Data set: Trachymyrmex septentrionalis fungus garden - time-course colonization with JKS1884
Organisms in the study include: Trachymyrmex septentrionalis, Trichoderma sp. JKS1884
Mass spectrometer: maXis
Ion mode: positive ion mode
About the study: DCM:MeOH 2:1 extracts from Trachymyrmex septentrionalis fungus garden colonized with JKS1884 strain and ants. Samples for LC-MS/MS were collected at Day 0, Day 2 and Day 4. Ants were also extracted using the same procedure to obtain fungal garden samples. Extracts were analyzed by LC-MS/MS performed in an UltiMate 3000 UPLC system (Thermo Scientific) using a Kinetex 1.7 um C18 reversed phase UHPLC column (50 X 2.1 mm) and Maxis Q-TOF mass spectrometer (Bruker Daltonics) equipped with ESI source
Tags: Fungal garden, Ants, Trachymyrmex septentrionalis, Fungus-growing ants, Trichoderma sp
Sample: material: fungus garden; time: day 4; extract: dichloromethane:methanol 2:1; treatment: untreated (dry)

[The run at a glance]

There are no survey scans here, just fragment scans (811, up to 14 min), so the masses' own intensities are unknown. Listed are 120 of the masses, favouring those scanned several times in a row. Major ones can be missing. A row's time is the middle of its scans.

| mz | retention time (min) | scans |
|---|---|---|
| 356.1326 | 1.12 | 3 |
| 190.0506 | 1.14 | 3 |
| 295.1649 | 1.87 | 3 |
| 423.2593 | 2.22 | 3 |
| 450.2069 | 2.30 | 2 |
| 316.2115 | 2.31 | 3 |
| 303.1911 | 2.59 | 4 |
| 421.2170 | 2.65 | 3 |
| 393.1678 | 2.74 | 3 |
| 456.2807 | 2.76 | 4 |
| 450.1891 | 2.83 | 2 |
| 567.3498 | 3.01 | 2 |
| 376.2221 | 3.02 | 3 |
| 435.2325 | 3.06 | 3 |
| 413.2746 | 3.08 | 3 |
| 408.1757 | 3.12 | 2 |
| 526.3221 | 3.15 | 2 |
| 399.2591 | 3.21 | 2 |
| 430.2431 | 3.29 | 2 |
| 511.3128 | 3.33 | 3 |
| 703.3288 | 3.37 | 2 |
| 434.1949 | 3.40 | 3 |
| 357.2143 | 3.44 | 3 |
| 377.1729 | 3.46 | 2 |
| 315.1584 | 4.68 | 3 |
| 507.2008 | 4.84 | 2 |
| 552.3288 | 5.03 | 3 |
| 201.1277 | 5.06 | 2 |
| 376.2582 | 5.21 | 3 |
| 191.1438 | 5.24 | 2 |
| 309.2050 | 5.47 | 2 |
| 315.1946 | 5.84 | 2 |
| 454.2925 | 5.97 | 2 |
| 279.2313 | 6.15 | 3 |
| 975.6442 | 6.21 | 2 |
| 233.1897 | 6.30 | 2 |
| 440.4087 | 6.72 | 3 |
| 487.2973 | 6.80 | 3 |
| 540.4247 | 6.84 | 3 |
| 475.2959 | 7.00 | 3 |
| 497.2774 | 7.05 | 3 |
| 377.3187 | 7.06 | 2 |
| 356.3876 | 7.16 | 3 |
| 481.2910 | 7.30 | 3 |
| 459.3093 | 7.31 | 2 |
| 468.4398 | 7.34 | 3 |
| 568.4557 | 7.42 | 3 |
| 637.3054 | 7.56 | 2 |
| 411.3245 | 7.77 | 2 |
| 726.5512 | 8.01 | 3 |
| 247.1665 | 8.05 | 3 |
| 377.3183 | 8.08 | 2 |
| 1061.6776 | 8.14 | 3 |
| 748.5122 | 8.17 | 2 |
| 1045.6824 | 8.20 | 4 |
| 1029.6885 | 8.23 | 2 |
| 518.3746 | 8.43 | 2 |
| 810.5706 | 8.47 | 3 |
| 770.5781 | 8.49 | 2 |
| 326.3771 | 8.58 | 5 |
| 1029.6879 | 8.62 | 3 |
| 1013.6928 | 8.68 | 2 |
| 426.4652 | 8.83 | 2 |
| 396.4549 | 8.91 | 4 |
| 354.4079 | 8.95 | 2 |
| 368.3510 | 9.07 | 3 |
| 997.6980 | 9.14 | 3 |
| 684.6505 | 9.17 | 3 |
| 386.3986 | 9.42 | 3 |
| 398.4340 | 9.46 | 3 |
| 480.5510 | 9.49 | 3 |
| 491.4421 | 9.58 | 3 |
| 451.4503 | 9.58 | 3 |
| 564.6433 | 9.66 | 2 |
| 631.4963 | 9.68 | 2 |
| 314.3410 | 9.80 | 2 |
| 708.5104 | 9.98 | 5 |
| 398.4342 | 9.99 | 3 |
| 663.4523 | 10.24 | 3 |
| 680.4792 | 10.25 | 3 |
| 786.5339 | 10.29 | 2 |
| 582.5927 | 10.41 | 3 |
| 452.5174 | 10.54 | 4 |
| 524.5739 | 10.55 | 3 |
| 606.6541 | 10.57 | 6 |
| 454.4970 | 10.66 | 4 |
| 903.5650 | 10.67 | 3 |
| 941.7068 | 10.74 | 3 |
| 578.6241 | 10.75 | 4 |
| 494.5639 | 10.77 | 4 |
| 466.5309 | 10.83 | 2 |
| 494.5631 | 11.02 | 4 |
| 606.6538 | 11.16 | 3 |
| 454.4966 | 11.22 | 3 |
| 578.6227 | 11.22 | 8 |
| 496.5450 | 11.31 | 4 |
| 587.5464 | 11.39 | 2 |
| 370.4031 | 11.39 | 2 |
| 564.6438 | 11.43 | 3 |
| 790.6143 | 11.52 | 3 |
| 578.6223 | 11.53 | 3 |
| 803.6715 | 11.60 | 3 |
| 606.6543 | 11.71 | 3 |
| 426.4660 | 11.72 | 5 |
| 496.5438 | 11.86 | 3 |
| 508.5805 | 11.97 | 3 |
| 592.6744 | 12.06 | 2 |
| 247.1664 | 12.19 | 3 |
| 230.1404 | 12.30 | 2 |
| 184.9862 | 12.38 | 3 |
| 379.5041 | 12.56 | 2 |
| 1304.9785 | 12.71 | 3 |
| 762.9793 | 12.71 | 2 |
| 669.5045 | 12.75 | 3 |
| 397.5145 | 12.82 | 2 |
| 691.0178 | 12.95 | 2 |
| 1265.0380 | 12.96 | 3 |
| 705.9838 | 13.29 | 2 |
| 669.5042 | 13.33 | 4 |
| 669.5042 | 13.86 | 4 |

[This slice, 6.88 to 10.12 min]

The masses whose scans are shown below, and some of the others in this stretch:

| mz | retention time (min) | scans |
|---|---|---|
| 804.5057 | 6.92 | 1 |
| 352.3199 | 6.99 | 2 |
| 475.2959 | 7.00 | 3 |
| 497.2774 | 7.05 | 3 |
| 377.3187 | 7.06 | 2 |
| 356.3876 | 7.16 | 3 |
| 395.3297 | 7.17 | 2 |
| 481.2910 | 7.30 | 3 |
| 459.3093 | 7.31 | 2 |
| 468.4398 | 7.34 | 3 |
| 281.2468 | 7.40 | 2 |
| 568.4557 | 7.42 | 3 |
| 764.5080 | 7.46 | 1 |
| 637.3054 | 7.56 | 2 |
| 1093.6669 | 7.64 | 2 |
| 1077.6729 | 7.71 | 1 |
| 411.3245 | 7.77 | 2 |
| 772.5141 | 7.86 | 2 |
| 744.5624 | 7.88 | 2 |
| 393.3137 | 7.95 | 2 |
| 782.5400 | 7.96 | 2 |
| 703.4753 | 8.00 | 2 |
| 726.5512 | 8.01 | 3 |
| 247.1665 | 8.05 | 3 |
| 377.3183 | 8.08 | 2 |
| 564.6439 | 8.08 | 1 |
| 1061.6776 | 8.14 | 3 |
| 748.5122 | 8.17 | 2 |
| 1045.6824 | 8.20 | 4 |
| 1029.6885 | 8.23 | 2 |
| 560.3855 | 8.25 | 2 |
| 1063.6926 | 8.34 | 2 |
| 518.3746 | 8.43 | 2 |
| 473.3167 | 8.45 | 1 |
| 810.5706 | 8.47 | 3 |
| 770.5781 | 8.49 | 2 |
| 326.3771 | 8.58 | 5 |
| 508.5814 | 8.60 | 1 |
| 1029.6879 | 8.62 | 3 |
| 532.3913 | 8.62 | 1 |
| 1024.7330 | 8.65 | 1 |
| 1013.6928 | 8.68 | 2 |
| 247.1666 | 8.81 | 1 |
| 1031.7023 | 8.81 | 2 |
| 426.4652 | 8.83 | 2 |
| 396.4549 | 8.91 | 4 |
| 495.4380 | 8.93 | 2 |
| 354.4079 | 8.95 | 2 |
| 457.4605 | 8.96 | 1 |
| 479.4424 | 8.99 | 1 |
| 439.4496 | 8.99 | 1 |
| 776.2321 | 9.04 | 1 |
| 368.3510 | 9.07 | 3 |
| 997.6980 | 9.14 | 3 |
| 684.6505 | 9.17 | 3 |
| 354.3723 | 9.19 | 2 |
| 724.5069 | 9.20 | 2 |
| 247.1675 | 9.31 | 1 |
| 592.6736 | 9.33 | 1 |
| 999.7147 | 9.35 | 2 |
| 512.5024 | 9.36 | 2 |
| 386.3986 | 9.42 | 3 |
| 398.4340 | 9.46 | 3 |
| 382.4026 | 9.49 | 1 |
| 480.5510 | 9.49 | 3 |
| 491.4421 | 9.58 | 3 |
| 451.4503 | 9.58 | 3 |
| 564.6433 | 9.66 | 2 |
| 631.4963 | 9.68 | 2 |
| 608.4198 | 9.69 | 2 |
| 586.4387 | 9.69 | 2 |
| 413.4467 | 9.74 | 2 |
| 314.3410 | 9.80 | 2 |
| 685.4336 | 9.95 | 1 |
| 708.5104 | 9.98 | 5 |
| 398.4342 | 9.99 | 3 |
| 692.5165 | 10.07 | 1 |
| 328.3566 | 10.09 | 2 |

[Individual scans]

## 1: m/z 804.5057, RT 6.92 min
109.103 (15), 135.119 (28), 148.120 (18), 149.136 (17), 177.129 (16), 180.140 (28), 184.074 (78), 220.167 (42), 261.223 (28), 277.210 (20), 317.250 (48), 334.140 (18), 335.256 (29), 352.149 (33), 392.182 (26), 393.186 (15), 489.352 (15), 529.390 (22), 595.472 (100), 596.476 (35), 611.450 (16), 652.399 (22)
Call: Fragments with one fitting formula: 135.119 C10H15+.

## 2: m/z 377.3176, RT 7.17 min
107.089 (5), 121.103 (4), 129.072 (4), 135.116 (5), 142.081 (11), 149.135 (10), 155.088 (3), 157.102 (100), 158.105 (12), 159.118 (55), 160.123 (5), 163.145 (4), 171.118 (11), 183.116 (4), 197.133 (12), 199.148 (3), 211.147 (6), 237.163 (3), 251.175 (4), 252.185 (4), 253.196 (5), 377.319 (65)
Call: Ion formula probably C23H46KO+. This ion alone may not settle the call.

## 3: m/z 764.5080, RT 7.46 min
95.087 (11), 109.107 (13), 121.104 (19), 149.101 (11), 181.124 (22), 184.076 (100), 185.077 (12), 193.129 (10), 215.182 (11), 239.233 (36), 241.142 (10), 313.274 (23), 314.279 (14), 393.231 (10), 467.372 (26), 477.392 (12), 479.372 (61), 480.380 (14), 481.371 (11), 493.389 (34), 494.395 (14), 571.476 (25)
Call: Fragments with one fitting formula: 95.087 C7H11+.

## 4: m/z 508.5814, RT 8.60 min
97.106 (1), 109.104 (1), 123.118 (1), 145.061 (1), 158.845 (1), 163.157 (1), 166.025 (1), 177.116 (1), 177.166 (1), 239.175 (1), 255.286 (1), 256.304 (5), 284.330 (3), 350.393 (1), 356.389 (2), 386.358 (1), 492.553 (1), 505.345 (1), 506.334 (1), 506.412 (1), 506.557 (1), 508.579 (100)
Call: Fragments with one fitting formula: 166.025 C6H4N3O3+, 163.157 C6H19N4O+, 145.061 C5H9N2O3+, 123.118 C9H15+.

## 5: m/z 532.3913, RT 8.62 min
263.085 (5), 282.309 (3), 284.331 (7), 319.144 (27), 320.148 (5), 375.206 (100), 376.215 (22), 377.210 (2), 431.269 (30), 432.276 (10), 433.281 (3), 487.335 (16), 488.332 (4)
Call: Ion formula probably C32H55NO3P+. A better scan would help confirm this.

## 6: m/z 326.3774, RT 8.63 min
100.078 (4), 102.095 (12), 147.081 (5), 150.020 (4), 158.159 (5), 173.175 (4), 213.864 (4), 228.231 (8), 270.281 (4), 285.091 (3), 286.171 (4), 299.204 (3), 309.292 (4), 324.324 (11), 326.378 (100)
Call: Composition C22H48N+; not identified further. A better scan would help confirm this.

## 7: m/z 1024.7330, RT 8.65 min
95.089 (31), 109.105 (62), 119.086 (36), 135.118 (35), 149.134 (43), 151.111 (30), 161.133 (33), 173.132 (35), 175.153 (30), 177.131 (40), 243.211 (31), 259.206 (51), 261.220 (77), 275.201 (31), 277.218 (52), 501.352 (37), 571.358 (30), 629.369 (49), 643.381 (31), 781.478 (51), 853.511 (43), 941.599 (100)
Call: Fragments with one fitting formula: 161.133 C12H17+, 149.134 C11H17+, 135.118 C10H15+, 119.086 C9H11+.

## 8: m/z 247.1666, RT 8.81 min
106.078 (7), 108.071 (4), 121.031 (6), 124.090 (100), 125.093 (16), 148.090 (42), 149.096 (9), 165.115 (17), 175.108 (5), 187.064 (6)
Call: Composition C12H19N6+; not identified further. A better scan would help confirm this. Much of the strong signal is not assigned to this ion.

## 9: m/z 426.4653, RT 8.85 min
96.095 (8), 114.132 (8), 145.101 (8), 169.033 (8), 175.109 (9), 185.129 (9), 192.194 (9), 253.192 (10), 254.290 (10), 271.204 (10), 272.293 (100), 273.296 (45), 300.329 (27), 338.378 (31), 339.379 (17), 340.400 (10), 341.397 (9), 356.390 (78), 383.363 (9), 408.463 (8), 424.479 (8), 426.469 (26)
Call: Ion formula probably C28H60NO+.

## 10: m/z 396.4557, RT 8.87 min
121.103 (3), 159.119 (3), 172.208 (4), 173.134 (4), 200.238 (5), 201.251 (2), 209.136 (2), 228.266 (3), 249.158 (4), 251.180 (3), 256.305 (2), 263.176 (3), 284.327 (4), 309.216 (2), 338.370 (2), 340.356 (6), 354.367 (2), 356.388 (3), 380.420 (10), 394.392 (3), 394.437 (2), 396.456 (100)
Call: Ion formula probably C27H58N+.

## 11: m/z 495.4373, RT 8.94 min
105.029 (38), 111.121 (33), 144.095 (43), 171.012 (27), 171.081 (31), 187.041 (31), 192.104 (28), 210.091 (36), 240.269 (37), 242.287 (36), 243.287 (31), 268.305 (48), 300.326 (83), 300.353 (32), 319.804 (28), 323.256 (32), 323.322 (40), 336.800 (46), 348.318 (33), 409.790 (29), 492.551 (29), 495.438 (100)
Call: Ion formula probably C29H60NaO4+. This ion alone may not settle the call.

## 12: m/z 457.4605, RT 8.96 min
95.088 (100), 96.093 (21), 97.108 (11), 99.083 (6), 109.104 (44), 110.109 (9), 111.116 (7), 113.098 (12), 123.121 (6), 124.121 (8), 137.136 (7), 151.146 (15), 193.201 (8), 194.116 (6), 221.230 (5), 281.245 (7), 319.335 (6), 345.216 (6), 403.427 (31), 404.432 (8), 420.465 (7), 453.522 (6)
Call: Likely formula C29H60O3 ([M+H]+, ion C29H61O3+). Much of the strong signal is not assigned to this ion.

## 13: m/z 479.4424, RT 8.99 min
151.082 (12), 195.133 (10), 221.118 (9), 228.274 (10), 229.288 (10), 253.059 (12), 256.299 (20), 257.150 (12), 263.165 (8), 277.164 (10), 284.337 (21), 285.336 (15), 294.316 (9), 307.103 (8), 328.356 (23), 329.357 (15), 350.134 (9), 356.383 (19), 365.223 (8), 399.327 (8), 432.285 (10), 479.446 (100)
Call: Appears at about the same time as scan 12, and the two masses fit one molecule, C29H60O3, as [M+H]+ there and [M+Na]+ here. The ion is then C29H60NaO3+.

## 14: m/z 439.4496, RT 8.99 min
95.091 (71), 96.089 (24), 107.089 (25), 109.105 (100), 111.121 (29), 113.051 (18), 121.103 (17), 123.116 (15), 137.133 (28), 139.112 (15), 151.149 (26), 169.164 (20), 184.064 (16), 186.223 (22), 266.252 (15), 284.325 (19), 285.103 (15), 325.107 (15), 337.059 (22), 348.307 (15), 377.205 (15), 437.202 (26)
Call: Ion formula probably C29H59O2+. A better scan would help confirm this.

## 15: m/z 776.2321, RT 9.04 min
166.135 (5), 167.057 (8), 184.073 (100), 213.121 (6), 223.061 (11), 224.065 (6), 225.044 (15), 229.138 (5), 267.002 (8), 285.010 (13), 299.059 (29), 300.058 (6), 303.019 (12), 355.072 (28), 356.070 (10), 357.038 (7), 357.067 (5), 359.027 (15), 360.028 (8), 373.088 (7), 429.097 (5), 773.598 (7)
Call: Reads as siloxane background ion. A better scan would help confirm this.

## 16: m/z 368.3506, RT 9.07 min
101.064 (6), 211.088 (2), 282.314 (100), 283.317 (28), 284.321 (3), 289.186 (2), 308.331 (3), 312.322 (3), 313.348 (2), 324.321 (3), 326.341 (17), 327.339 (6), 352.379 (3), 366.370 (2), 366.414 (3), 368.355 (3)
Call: Composition C23H46NO2+; not identified further. A better scan would help confirm this.

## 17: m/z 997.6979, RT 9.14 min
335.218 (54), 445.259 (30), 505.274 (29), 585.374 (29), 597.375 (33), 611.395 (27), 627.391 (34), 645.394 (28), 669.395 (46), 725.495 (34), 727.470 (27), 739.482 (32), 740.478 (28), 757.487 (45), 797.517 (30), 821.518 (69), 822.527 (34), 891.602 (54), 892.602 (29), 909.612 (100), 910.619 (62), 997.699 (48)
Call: Ion formula probably C61H99NaO7P+. This ion alone may not settle the call.
Peaks:
- 997.699 = C61H99NaO7P+ precursor
- 739.482 = C46H69NaO4P+

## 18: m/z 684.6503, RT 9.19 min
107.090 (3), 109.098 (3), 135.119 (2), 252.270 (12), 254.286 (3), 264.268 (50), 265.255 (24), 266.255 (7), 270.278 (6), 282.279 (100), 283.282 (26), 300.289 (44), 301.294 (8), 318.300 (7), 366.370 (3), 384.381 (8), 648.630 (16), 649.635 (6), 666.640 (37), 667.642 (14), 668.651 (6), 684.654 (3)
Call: Ion formula probably C42H86NO5+. A better scan would help confirm this.

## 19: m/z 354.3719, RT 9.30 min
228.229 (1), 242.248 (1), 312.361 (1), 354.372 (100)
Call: Composition C23H48NO+; not identified further. A better scan would help confirm this.

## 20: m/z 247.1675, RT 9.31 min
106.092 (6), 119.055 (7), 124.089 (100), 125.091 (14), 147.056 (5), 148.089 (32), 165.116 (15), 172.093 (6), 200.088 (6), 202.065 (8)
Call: Ion formula probably C12H19N6+. This spectrum alone may not be enough to confirm it. Much of the strong signal is not assigned to this ion.

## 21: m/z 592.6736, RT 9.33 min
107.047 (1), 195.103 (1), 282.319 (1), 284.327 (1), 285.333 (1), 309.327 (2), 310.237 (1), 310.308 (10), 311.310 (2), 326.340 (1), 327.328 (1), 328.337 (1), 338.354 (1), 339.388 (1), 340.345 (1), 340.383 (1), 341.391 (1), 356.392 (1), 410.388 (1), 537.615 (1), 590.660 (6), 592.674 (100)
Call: Ion formula probably C41H86N+. A better scan would help confirm this.

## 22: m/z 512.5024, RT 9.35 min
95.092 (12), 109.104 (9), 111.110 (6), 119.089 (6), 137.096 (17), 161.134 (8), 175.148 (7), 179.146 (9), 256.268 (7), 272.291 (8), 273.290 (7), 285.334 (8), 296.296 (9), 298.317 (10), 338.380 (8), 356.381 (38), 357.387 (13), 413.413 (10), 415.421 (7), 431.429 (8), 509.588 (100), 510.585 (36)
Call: Composition C32H66NO3+; not identified further. A better scan would help confirm this. Much of the strong signal is not assigned to this ion.

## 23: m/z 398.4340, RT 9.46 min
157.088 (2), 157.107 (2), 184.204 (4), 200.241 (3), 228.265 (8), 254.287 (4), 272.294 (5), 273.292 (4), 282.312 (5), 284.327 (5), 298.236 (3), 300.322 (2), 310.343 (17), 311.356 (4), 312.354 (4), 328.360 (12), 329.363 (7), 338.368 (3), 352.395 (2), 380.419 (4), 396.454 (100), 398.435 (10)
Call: Ion formula probably C26H56NO+. A better scan would help confirm this. Much of the strong signal is not assigned to this ion.

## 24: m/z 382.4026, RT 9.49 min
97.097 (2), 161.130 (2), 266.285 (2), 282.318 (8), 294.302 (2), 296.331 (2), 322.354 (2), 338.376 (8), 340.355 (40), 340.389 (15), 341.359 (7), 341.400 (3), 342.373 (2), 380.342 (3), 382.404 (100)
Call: Ion formula probably C25H52NO+. A better scan would help confirm this.

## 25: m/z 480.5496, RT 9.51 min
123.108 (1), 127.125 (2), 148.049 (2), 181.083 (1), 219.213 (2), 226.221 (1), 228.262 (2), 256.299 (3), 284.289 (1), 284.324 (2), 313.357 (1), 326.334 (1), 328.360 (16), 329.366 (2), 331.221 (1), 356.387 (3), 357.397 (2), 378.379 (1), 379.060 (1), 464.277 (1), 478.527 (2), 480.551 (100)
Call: Ion formula probably C33H70N+.

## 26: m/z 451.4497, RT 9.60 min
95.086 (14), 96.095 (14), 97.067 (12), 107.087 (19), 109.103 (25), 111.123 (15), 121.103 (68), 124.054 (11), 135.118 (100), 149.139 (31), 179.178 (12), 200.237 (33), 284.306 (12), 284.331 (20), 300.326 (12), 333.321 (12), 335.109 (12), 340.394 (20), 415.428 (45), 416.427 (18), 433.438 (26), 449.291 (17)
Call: Likely formula C30H58O2 ([M+H]+, ion C30H59O2+).

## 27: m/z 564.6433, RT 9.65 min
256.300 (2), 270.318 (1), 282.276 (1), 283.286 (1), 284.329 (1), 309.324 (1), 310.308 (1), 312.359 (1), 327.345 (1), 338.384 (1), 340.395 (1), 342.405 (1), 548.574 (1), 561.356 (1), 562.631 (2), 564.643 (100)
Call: Ion formula probably C39H82N+. A better scan would help confirm this.

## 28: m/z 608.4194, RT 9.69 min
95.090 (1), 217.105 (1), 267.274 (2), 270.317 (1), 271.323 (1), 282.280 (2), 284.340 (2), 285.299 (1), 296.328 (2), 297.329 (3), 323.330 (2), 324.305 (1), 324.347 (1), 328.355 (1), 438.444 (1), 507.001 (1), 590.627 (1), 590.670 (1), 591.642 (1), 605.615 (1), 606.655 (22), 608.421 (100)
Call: Ion formula probably C36H60NNaO3P+. This ion alone may not settle the call.

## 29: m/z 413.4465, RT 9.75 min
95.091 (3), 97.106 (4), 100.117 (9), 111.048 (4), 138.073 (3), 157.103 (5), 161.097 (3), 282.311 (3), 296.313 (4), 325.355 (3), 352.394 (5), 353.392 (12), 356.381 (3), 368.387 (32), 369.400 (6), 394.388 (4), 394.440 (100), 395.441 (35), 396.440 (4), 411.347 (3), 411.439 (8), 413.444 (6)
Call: Ion formula probably C26H57N2O+. This ion alone may not settle the call.

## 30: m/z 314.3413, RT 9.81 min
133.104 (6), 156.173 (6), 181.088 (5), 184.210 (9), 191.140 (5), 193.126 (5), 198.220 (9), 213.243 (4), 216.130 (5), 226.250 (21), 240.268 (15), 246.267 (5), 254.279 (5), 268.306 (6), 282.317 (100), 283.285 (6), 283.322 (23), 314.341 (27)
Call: Ion formula probably C20H44NO+. A better scan would help confirm this.
Peaks:
- 314.341 = C20H44NO+ precursor
- 282.317 = C19H40N+ (loss of CH4O)

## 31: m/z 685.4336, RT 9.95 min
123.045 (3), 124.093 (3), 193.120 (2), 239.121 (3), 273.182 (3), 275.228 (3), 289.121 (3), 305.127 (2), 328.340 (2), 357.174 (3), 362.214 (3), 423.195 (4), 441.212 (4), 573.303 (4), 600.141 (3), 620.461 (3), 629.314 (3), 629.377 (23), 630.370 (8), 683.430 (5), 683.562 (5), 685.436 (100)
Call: Ion formula probably C42H63NaO4P+. This ion alone may not settle the call.

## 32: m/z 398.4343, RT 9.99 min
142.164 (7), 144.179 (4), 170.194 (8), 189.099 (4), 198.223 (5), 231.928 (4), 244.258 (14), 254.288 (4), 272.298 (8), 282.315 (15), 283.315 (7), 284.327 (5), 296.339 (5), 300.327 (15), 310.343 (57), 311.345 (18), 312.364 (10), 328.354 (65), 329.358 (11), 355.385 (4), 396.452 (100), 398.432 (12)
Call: Ion formula probably C26H56NO+. A better scan would help confirm this. Much of the strong signal is not assigned to this ion.

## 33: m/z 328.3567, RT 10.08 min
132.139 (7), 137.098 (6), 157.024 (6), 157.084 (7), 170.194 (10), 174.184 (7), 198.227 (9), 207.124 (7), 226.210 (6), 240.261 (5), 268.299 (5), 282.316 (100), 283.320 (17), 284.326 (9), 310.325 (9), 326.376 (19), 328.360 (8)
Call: Likely formula C21H45NO ([M+H]+, ion C21H46NO+). A better scan would help confirm this.
Peaks:
- 328.360 = C21H46NO+ precursor
- 282.316 = C19H40N+ (loss of C2H6O)
- 132.139 = C7H18NO+ (loss of C14H28)

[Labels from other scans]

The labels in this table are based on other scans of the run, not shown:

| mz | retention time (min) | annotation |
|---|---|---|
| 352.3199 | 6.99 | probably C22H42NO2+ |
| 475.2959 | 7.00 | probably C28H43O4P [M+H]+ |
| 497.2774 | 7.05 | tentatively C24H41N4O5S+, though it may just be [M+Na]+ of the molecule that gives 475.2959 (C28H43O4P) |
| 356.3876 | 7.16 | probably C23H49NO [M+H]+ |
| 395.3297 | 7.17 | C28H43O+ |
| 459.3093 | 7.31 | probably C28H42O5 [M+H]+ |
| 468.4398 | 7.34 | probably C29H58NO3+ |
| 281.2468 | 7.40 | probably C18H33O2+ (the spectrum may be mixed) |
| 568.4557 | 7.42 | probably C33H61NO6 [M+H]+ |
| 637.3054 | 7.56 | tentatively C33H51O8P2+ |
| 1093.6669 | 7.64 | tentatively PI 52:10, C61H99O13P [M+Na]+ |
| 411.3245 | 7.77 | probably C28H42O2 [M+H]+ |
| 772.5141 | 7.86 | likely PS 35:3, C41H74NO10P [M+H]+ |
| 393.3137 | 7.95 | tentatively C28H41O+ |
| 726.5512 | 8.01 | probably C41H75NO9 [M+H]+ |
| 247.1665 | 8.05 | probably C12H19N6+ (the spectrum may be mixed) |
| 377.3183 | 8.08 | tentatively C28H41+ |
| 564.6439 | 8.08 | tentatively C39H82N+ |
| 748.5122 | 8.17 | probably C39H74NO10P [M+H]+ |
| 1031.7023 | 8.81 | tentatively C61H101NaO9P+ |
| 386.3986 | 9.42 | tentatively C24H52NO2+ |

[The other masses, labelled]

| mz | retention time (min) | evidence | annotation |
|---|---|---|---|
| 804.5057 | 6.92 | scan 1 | unlabelled |
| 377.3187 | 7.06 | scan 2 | tentatively C23H46KO+ |
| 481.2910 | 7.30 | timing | probably [M+Na]+ of the molecule that gives 459.3093 (C28H42O5) |
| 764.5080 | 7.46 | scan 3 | unlabelled |
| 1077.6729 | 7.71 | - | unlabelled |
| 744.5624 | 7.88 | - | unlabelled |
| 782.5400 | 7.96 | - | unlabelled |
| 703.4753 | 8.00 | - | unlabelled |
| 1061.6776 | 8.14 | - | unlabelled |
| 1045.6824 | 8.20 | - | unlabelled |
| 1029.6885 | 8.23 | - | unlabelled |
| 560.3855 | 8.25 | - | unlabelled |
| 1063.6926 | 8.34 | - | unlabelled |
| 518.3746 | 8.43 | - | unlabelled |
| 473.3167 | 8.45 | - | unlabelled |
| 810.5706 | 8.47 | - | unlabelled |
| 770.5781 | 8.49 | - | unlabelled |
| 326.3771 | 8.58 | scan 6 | probably C22H48N+ |
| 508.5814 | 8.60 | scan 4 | unlabelled |
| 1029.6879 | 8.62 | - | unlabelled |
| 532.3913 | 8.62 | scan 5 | tentatively C32H55NO3P+ |
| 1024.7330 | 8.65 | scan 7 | unlabelled |
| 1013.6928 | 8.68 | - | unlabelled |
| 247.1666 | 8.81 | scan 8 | probably C12H19N6+ (the spectrum may be mixed) |
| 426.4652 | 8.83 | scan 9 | tentatively C28H60NO+ |
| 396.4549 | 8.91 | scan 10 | tentatively C27H58N+ |
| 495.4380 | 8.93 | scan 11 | tentatively C29H60NaO4+ |
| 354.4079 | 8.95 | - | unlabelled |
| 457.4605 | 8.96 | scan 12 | probably C29H60O3 [M+H]+ (the spectrum may be mixed) |
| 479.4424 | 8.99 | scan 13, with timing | probably [M+Na]+ of the molecule that gives 457.4605 (C29H60O3) |
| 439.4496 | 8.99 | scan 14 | tentatively C29H59O2+ |
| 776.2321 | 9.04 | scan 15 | probably a siloxane background ion |
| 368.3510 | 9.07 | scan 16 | probably C23H46NO2+ |
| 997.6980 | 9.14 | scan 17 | tentatively C61H99NaO7P+ |
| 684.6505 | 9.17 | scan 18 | tentatively C42H86NO5+ |
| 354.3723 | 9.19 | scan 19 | probably C23H48NO+ |
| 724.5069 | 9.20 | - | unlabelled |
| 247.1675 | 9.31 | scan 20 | tentatively C12H19N6+ (the spectrum may be mixed) |
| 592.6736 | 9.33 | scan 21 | tentatively C41H86N+ |
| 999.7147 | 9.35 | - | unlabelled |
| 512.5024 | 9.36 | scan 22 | probably C32H66NO3+ (the spectrum may be mixed) |
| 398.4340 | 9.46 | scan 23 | tentatively C26H56NO+ (the spectrum may be mixed) |
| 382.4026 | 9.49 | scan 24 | tentatively C25H52NO+ |
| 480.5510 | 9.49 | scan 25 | tentatively C33H70N+ |
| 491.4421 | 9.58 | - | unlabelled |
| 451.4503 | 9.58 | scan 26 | probably C30H58O2 [M+H]+ |
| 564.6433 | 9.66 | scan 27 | tentatively C39H82N+ |
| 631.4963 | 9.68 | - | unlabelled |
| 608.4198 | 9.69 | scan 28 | tentatively C36H60NNaO3P+ |
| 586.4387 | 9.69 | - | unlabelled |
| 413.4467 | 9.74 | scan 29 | tentatively C26H57N2O+ |
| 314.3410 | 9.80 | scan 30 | tentatively C20H44NO+ |
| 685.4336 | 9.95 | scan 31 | tentatively C42H63NaO4P+ |
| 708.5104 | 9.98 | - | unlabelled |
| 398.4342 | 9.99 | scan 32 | tentatively C26H56NO+ (the spectrum may be mixed) |
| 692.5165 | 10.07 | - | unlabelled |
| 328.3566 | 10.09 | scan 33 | probably C21H45NO [M+H]+ |

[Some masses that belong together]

- At 7.31 min, 2 masses probably come from one molecule, C28H42O5: 459.3093 [M+H]+ and 481.2910 [M+Na]+.
- At 8.96 min, 2 masses probably come from one molecule, C29H60O3: 457.4605 [M+H]+ and 479.4424 [M+Na]+.